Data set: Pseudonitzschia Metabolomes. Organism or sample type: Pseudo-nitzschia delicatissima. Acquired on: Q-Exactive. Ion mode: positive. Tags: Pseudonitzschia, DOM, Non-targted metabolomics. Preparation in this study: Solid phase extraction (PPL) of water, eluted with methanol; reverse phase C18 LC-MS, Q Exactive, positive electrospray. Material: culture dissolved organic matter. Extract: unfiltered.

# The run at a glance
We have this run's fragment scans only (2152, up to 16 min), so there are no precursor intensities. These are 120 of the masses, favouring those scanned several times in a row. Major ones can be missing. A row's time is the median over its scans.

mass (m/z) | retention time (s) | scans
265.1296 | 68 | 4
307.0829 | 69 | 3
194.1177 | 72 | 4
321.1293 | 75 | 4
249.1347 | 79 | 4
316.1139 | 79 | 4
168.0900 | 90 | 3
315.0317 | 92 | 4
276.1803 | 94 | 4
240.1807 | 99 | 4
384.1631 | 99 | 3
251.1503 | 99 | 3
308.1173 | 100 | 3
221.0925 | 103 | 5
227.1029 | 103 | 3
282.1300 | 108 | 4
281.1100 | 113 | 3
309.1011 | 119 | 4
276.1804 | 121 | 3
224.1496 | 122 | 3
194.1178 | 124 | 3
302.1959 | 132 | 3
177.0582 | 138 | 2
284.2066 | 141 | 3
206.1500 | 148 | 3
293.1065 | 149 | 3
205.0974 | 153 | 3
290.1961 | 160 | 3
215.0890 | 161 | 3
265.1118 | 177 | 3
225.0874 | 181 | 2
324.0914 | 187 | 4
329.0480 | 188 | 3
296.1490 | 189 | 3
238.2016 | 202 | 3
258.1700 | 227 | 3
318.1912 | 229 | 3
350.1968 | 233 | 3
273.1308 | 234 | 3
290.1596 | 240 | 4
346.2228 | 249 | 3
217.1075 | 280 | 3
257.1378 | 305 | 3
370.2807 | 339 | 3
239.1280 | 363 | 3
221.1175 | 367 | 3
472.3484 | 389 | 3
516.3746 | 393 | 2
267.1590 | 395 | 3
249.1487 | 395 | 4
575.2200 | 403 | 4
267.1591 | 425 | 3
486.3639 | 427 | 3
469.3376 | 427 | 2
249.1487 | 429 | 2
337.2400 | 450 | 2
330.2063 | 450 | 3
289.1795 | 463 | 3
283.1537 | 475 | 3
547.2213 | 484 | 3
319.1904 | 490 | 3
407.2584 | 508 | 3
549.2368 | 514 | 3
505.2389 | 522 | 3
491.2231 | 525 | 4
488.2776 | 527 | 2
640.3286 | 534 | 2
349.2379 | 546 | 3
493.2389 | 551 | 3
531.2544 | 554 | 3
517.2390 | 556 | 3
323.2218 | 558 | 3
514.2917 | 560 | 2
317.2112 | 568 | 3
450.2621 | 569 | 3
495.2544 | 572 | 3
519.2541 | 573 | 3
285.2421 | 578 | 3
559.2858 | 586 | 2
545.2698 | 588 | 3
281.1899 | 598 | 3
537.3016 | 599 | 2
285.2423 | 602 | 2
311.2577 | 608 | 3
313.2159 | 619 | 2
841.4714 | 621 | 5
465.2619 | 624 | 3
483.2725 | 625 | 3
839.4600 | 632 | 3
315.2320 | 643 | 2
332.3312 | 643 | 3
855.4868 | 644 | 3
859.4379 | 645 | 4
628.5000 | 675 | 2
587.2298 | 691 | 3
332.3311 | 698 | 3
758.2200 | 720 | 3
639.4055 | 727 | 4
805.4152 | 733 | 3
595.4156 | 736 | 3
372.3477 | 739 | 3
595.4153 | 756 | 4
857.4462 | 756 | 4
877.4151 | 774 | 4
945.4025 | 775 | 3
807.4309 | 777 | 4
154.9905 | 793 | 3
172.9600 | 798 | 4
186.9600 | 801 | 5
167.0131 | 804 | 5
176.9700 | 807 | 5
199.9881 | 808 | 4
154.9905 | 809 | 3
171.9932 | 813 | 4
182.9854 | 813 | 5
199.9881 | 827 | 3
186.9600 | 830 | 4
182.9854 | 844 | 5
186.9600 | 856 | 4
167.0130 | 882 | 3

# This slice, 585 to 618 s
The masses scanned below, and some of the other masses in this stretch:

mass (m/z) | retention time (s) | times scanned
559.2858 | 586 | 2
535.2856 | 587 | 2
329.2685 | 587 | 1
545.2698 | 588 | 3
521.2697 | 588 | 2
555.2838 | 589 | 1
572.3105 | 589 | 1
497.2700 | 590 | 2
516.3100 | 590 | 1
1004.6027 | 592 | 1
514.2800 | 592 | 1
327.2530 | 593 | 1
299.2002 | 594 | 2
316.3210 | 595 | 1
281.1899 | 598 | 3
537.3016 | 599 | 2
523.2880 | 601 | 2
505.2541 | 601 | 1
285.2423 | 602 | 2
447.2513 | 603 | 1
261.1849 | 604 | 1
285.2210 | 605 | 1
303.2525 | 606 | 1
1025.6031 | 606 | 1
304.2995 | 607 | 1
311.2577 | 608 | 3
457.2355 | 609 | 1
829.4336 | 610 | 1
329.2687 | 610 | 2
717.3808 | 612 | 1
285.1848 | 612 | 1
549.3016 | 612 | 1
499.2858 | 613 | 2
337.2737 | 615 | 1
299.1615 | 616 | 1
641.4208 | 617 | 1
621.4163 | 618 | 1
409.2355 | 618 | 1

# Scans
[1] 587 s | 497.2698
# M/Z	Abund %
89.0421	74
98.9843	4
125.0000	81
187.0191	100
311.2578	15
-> Candidate ion formulas, none certain: C28H42NaO4S+, score 0.13.

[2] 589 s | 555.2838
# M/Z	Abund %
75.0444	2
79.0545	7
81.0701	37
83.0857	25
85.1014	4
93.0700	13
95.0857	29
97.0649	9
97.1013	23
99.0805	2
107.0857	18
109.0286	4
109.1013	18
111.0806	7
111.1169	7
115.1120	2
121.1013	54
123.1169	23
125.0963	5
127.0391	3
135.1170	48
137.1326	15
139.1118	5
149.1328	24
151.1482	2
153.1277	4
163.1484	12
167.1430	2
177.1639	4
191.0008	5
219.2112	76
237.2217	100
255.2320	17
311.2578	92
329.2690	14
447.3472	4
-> C25H47O11S+; most likely C25H46O11S as [M+H]+. No structure assigned.
Fragment ions:
329.2690 C19H37O4+
311.2578 C19H35O3+
255.2320 C16H31O2+
237.2217 C16H29O+
219.2112 C16H27+
191.0008 C6H7O5S+
177.1639 C13H21+
163.1484 C12H19+
149.1328 C11H17+
139.1118 C9H15O+
137.1326 C10H17+
135.1170 C10H15+
125.0963 C8H13O+
123.1169 C9H15+
121.1013 C9H13+
111.1169 C8H15+
111.0806 C7H11O+
109.1013 C8H13+
107.0857 C8H11+
97.1013 C7H13+
97.0649 C6H9O+
95.0857 C7H11+
93.0700 C7H9+
83.0857 C6H11+
81.0701 C6H9+
79.0545 C6H7+

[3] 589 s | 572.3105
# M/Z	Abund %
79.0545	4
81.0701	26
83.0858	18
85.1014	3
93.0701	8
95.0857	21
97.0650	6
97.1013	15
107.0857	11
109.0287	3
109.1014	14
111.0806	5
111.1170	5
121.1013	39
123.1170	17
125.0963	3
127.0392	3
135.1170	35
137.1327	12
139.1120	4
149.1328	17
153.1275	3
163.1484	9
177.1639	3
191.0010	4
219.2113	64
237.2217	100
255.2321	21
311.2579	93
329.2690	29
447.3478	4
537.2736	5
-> Comes out with scan 2, and together they fit one molecule, C25H46O11S, as [M+H]+ there and [M+NH4]+ here. Probably SQMG 16:1, C25H46O11S, as [M+NH4]+.
Fragment ions:
537.2736 C25H45O10S+ loss of H2O + NH3
329.2690 C19H37O4+
311.2579 C19H35O3+
255.2321 C16H31O2+
237.2217 C16H29O+
219.2113 C16H27+
191.0010 C6H7O5S+
163.1484 C12H19+
149.1328 C11H17+
137.1327 C10H17+
135.1170 C10H15+
123.1170 C9H15+
121.1013 C9H13+
111.1170 C8H15+
111.0806 C7H11O+
109.1014 C8H13+
107.0857 C8H11+
97.1013 C7H13+
97.0650 C6H9O+
95.0857 C7H11+
93.0701 C7H9+
83.0858 C6H11+
81.0701 C6H9+
79.0545 C6H7+

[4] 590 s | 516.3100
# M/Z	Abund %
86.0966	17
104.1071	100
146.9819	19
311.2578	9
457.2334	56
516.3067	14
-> A weak lead: LPC 18:4, C26H46NO7P, [M+H]+. This scan alone may not settle the call.
Fragment ions:
516.3067 precursor
311.2578 C19H35O3+
104.1071 C5H14NO+
86.0966 C5H12N+

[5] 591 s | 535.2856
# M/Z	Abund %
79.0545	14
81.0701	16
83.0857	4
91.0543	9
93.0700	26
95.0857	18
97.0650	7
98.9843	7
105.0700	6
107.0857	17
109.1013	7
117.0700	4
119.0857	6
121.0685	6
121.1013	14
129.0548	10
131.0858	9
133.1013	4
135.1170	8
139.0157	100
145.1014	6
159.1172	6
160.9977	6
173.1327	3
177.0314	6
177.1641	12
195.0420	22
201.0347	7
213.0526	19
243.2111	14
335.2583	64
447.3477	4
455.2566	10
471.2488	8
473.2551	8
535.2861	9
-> Candidate ion formulas, none certain: C26H48O7PS+, score 0.71. Top candidate: [M+H]+ of C26H47O7PS. If C26H48O7PS+: peaks explained: 455.2566 C24H40O6P+, 335.2583 C21H35O3+, 243.2111 C18H27+, 213.0526 C6H14O6P+, 195.0420 C6H12O5P+, 177.1641 C13H21+, 177.0314 C6H10O4P+, 159.1172 C12H15+, 145.1014 C11H13+, 139.0157 C3H8O4P+, 135.1170 C10H15+, 133.1013 C10H13+, 131.0858 C10H11+, 129.0548 C6H9O3+, 121.1013 C9H13+, 121.0685 C5H13OS+, 119.0857 C9H11+, 117.0700 C9H9+, 109.1013 C8H13+, 107.0857 C8H11+, 105.0700 C8H9+, 98.9843 H4O4P+, 97.0650 C6H9O+, 95.0857 C7H11+, 93.0700 C7H9+, 91.0543 C7H7+, 83.0857 C6H11+, 81.0701 C6H9+, 79.0545 C6H7+.

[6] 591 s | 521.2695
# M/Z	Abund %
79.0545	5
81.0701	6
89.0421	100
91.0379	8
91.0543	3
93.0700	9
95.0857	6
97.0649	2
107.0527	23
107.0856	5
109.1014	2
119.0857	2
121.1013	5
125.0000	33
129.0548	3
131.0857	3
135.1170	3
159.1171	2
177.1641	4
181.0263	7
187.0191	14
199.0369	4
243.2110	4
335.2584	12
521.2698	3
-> Small ions: 121.1013 C9H13+, 107.0856 C8H11+, 95.0857 C7H11+, 93.0700 C7H9+, 81.0701 C6H9+, 79.0545 C6H7+.

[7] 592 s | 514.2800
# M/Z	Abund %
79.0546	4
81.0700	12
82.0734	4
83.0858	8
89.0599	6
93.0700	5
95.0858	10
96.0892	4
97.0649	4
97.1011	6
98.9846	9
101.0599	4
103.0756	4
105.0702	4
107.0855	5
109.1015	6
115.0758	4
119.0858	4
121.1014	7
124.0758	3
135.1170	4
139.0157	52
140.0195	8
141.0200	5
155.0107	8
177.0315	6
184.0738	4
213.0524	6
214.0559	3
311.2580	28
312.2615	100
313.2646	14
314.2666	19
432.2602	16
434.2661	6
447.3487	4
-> Small ions: 121.1014 C9H13+, 109.1015 C8H13+, 107.0855 C8H11+, 97.1011 C7H13+, 95.0858 C7H11+, 93.0700 C7H9+, 89.0599 C4H9O2+, 83.0858 C6H11+, 81.0700 C6H9+.

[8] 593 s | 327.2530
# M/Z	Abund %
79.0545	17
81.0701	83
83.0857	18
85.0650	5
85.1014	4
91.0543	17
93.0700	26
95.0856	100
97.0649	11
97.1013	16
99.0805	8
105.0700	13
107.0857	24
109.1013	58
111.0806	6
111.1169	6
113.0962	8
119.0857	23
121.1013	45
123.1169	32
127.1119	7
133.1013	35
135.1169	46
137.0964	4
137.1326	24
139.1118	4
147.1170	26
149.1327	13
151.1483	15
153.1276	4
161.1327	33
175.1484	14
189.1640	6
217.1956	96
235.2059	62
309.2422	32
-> A weak lead: MG 16:2, C19H34O4, [M+H]+.
Fragment ions:
309.2422 C19H33O3+ loss of H2O
235.2059 C16H27O+ loss of C3H8O3
217.1956 C16H25+
175.1484 C13H19+
161.1327 C12H17+
151.1483 C11H19+ loss of C8H16O4
149.1327 C11H17+ loss of C8H18O4
147.1170 C11H15+
139.1118 C9H15O+ loss of C10H20O3
137.1326 C10H17+ loss of C9H18O4
137.0964 C9H13O+ loss of C10H22O3
135.1169 C10H15+ loss of C9H20O4
133.1013 C10H13+
127.1119 C8H15O+
123.1169 C9H15+
121.1013 C9H13+
119.0857 C9H11+
113.0962 C7H13O+
111.1169 C8H15+
111.0806 C7H11O+
109.1013 C8H13+
107.0857 C8H11+
105.0700 C8H9+
99.0805 C6H11O+
97.1013 C7H13+
97.0649 C6H9O+
95.0856 C7H11+
93.0700 C7H9+
91.0543 C7H7+
85.0650 C5H9O+
83.0857 C6H11+
81.0701 C6H9+
79.0545 C6H7+

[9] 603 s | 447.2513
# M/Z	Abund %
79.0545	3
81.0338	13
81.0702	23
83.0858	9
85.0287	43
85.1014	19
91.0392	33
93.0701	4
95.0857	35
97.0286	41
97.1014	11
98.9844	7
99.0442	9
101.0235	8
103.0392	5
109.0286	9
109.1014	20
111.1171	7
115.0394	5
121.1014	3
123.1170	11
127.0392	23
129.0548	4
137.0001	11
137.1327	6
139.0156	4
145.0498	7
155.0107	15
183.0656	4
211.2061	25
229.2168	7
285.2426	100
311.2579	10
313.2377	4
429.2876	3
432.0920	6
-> Ion formula C27H36NaO4+; adduct and structure open. This ion alone may not settle the call.
Fragment ions:
229.2168 C14H29O2+
211.2061 C14H27O+
145.0498 C6H9O4+
137.1327 C10H17+
129.0548 C6H9O3+
127.0392 C6H7O3+
123.1170 C9H15+
115.0394 C5H7O3+
111.1171 C8H15+
109.1014 C8H13+
109.0286 C6H5O2+
103.0392 C4H7O3+
101.0235 C4H5O3+
99.0442 C5H7O2+
97.1014 C7H13+
97.0286 C5H5O2+
95.0857 C7H11+
91.0392 C3H7O3+
85.1014 C6H13+
85.0287 C4H5O2+
83.0858 C6H11+
81.0702 C6H9+
81.0338 C5H5O+

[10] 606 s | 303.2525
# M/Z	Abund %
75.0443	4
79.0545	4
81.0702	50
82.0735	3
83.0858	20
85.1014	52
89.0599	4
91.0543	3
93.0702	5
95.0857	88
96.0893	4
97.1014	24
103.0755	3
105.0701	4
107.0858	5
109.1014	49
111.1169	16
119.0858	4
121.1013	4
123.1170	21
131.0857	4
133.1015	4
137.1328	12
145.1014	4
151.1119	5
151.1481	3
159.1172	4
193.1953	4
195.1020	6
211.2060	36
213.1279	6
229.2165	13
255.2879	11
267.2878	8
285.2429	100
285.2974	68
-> A weak lead: MG 14:0, C17H34O4, [M+H]+.
Fragment ions:
285.2429 C17H33O3+ loss of H2O
229.2165 C14H29O2+ loss of C3H6O2
211.2060 C14H27O+ loss of C3H8O3
193.1953 C14H25+
151.1119 C10H15O+
137.1328 C10H17+
123.1170 C9H15+
111.1169 C8H15+ loss of C9H20O4
109.1014 C8H13+
107.0858 C8H11+
97.1014 C7H13+
95.0857 C7H11+
93.0702 C7H9+
85.1014 C6H13+
83.0858 C6H11+
81.0702 C6H9+

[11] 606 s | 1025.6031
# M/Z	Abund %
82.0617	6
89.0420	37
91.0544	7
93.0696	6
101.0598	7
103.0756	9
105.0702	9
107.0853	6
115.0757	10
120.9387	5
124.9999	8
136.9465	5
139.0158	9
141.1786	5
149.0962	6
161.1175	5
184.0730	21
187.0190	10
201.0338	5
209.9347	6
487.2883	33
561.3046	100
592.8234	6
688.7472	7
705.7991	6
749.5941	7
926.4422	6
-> Small ions: 161.1175 C8H17O3+, 149.0962 C10H13O+, 115.0757 C6H11O2+, 107.0853 C8H11+, 105.0702 C8H9+, 103.0756 C5H11O2+, 101.0598 C5H9O2+, 93.0696 C7H9+, 91.0544 C7H7+.

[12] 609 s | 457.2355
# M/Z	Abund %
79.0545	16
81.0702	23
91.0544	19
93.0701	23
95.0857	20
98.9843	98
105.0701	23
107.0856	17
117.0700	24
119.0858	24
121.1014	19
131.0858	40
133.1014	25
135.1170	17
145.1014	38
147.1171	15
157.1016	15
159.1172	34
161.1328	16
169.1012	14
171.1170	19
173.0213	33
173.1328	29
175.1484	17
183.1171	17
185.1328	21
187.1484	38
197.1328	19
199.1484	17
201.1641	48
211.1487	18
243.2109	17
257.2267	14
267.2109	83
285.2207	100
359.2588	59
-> A weak lead: LPA 20:5, C23H37O7P, [M+H]+.
Fragment ions:
359.2588 C23H35O3+ loss of H3PO4
285.2207 C20H29O+ loss of C3H9O6P
267.2109 C20H27+
257.2267 C19H29+
243.2109 C18H27+
211.1487 C16H19+
201.1641 C15H21+
199.1484 C15H19+
197.1328 C15H17+
187.1484 C14H19+
185.1328 C14H17+
183.1171 C14H15+
175.1484 C13H19+
173.1328 C13H17+
173.0213 C3H10O6P+
171.1170 C13H15+
169.1012 C13H13+
161.1328 C12H17+
159.1172 C12H15+
157.1016 C12H13+
147.1171 C11H15+
145.1014 C11H13+
135.1170 C10H15+
133.1014 C10H13+
131.0858 C10H11+
121.1014 C9H13+
119.0858 C9H11+
117.0700 C9H9+
107.0856 C8H11+
105.0701 C8H9+
98.9843 H4O4P+
95.0857 C7H11+
93.0701 C7H9+
91.0544 C7H7+
81.0702 C6H9+
79.0545 C6H7+

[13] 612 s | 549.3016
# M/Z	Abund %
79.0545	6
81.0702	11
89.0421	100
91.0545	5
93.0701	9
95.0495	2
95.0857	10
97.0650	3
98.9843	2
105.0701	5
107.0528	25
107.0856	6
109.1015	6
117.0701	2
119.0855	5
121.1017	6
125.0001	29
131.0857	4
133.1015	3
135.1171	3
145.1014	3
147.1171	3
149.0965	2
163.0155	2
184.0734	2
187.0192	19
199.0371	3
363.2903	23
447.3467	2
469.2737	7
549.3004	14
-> Tentative composition C26H41N6O7+. This spectrum alone may not be enough to confirm it. Much of the strong signal is not assigned to this ion.

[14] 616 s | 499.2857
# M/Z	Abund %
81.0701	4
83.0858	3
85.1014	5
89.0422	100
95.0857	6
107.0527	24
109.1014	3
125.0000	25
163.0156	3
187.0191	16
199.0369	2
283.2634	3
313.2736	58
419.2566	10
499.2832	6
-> Tentative composition C23H48O7PS+.
Possible structures for C23H47O7PS [M+H]+ (probability):
CCCCCCCCCCCCCCCC(=O)OCC(O)COP(=O)([O-])OCC[S+](C)C (in silico) 0.18
something else 0.82
Fragment ions:
499.2832 precursor
419.2566 C21H40O6P+
313.2736 C19H37O3+ loss of C4H11O4PS
125.0000 C2H6O4P+
107.0527 C4H11OS+
95.0857 C7H11+
89.0422 C4H9S+
85.1014 C6H13+
81.0701 C6H9+

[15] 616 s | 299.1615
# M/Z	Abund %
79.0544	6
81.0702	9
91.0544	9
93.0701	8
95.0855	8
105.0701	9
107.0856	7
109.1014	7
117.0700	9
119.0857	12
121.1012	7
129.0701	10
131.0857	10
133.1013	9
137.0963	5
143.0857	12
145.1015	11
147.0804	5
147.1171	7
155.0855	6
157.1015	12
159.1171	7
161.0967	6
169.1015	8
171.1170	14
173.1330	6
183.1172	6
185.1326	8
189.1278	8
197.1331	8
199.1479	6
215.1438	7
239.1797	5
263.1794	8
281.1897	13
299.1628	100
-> Tentative composition C17H24NaO3+. This ion alone may not settle the call.
Fragment ions:
299.1628 precursor
215.1438 C15H19O+ loss of C2H5NaO2
199.1479 C15H19+ loss of C2H5NaO3
197.1331 C15H17+
189.1278 C13H17O+ loss of C4H7NaO2
185.1326 C14H17+ loss of C3H7NaO3
183.1172 C14H15+
173.1330 C13H17+ loss of C4H7NaO3
171.1170 C13H15+ loss of C4H9NaO3
169.1015 C13H13+
161.0967 C11H13O+ loss of C6H11NaO2
159.1171 C12H15+ loss of C5H9NaO3
157.1015 C12H13+ loss of C5H11NaO3
155.0855 C12H11+
147.1171 C11H15+ loss of C6H9NaO3
147.0804 C10H11O+ loss of C7H13NaO2
145.1015 C11H13+ loss of C6H11NaO3
143.0857 C11H11+ loss of C6H13NaO3
137.0963 C9H13O+ loss of C8H11NaO2
133.1013 C10H13+ loss of C7H11NaO3
131.0857 C10H11+ loss of C7H13NaO3
129.0701 C10H9+ loss of C7H15NaO3
121.1012 C9H13+ loss of C8H11NaO3
119.0857 C9H11+ loss of C8H13NaO3
117.0700 C9H9+ loss of C8H15NaO3
109.1014 C8H13+ loss of C9H11NaO3
107.0856 C8H11+ loss of C9H13NaO3
105.0701 C8H9+ loss of C9H15NaO3
95.0855 C7H11+
93.0701 C7H9+
91.0544 C7H7+
81.0702 C6H9+
79.0544 C6H7+

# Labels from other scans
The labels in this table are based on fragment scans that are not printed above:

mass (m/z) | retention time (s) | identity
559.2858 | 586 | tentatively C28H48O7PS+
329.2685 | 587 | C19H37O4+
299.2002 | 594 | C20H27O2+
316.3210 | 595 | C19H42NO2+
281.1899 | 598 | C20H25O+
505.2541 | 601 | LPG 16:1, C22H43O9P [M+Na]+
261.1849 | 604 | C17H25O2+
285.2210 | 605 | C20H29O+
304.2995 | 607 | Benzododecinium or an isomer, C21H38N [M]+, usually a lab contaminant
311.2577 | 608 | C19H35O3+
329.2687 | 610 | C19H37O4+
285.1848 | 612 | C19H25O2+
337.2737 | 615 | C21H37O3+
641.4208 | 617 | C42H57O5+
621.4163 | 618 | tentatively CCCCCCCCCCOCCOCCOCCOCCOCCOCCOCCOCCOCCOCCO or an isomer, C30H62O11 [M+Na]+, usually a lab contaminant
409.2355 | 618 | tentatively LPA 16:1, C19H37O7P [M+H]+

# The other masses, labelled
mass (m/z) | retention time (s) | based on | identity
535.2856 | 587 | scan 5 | no label
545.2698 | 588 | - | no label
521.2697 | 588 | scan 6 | no label
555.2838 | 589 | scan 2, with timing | probably [M+H]+ of the molecule that gives 572.3105 (likely SQMG 16:1)
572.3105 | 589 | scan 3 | likely SQMG 16:1, C25H46O11S [M+NH4]+
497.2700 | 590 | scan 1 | no label
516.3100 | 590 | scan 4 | tentatively LPC 18:4, C26H46NO7P [M+H]+
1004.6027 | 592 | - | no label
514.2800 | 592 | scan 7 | no label
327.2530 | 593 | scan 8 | tentatively MG 16:2, C19H34O4 [M+H]+
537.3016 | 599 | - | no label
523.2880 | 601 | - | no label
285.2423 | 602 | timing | probably [M+H-H2O]+ of the molecule that gives 303.2525 (tentatively MG 14:0)
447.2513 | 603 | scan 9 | probably C27H36NaO4+
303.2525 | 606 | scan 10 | tentatively MG 14:0, C17H34O4 [M+H]+
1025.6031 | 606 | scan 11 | no label
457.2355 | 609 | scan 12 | tentatively LPA 20:5, C23H37O7P [M+H]+
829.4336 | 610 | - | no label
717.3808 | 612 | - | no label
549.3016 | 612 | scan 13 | tentatively C26H41N6O7+ (the spectrum may be mixed)
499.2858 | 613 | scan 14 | tentatively C23H48O7PS+
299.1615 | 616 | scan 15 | tentatively C17H24NaO3+

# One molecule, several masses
- At 589 s, 2 masses probably come from one molecule, likely SQMG 16:1 (C25H46O11S): 572.3105 [M+NH4]+ and 555.2838 [M+H]+.
- At 606 s, 2 masses probably come from one molecule, tentatively MG 14:0 (C17H34O4): 303.2525 [M+H]+ and 285.2423 [M+H-H2O]+.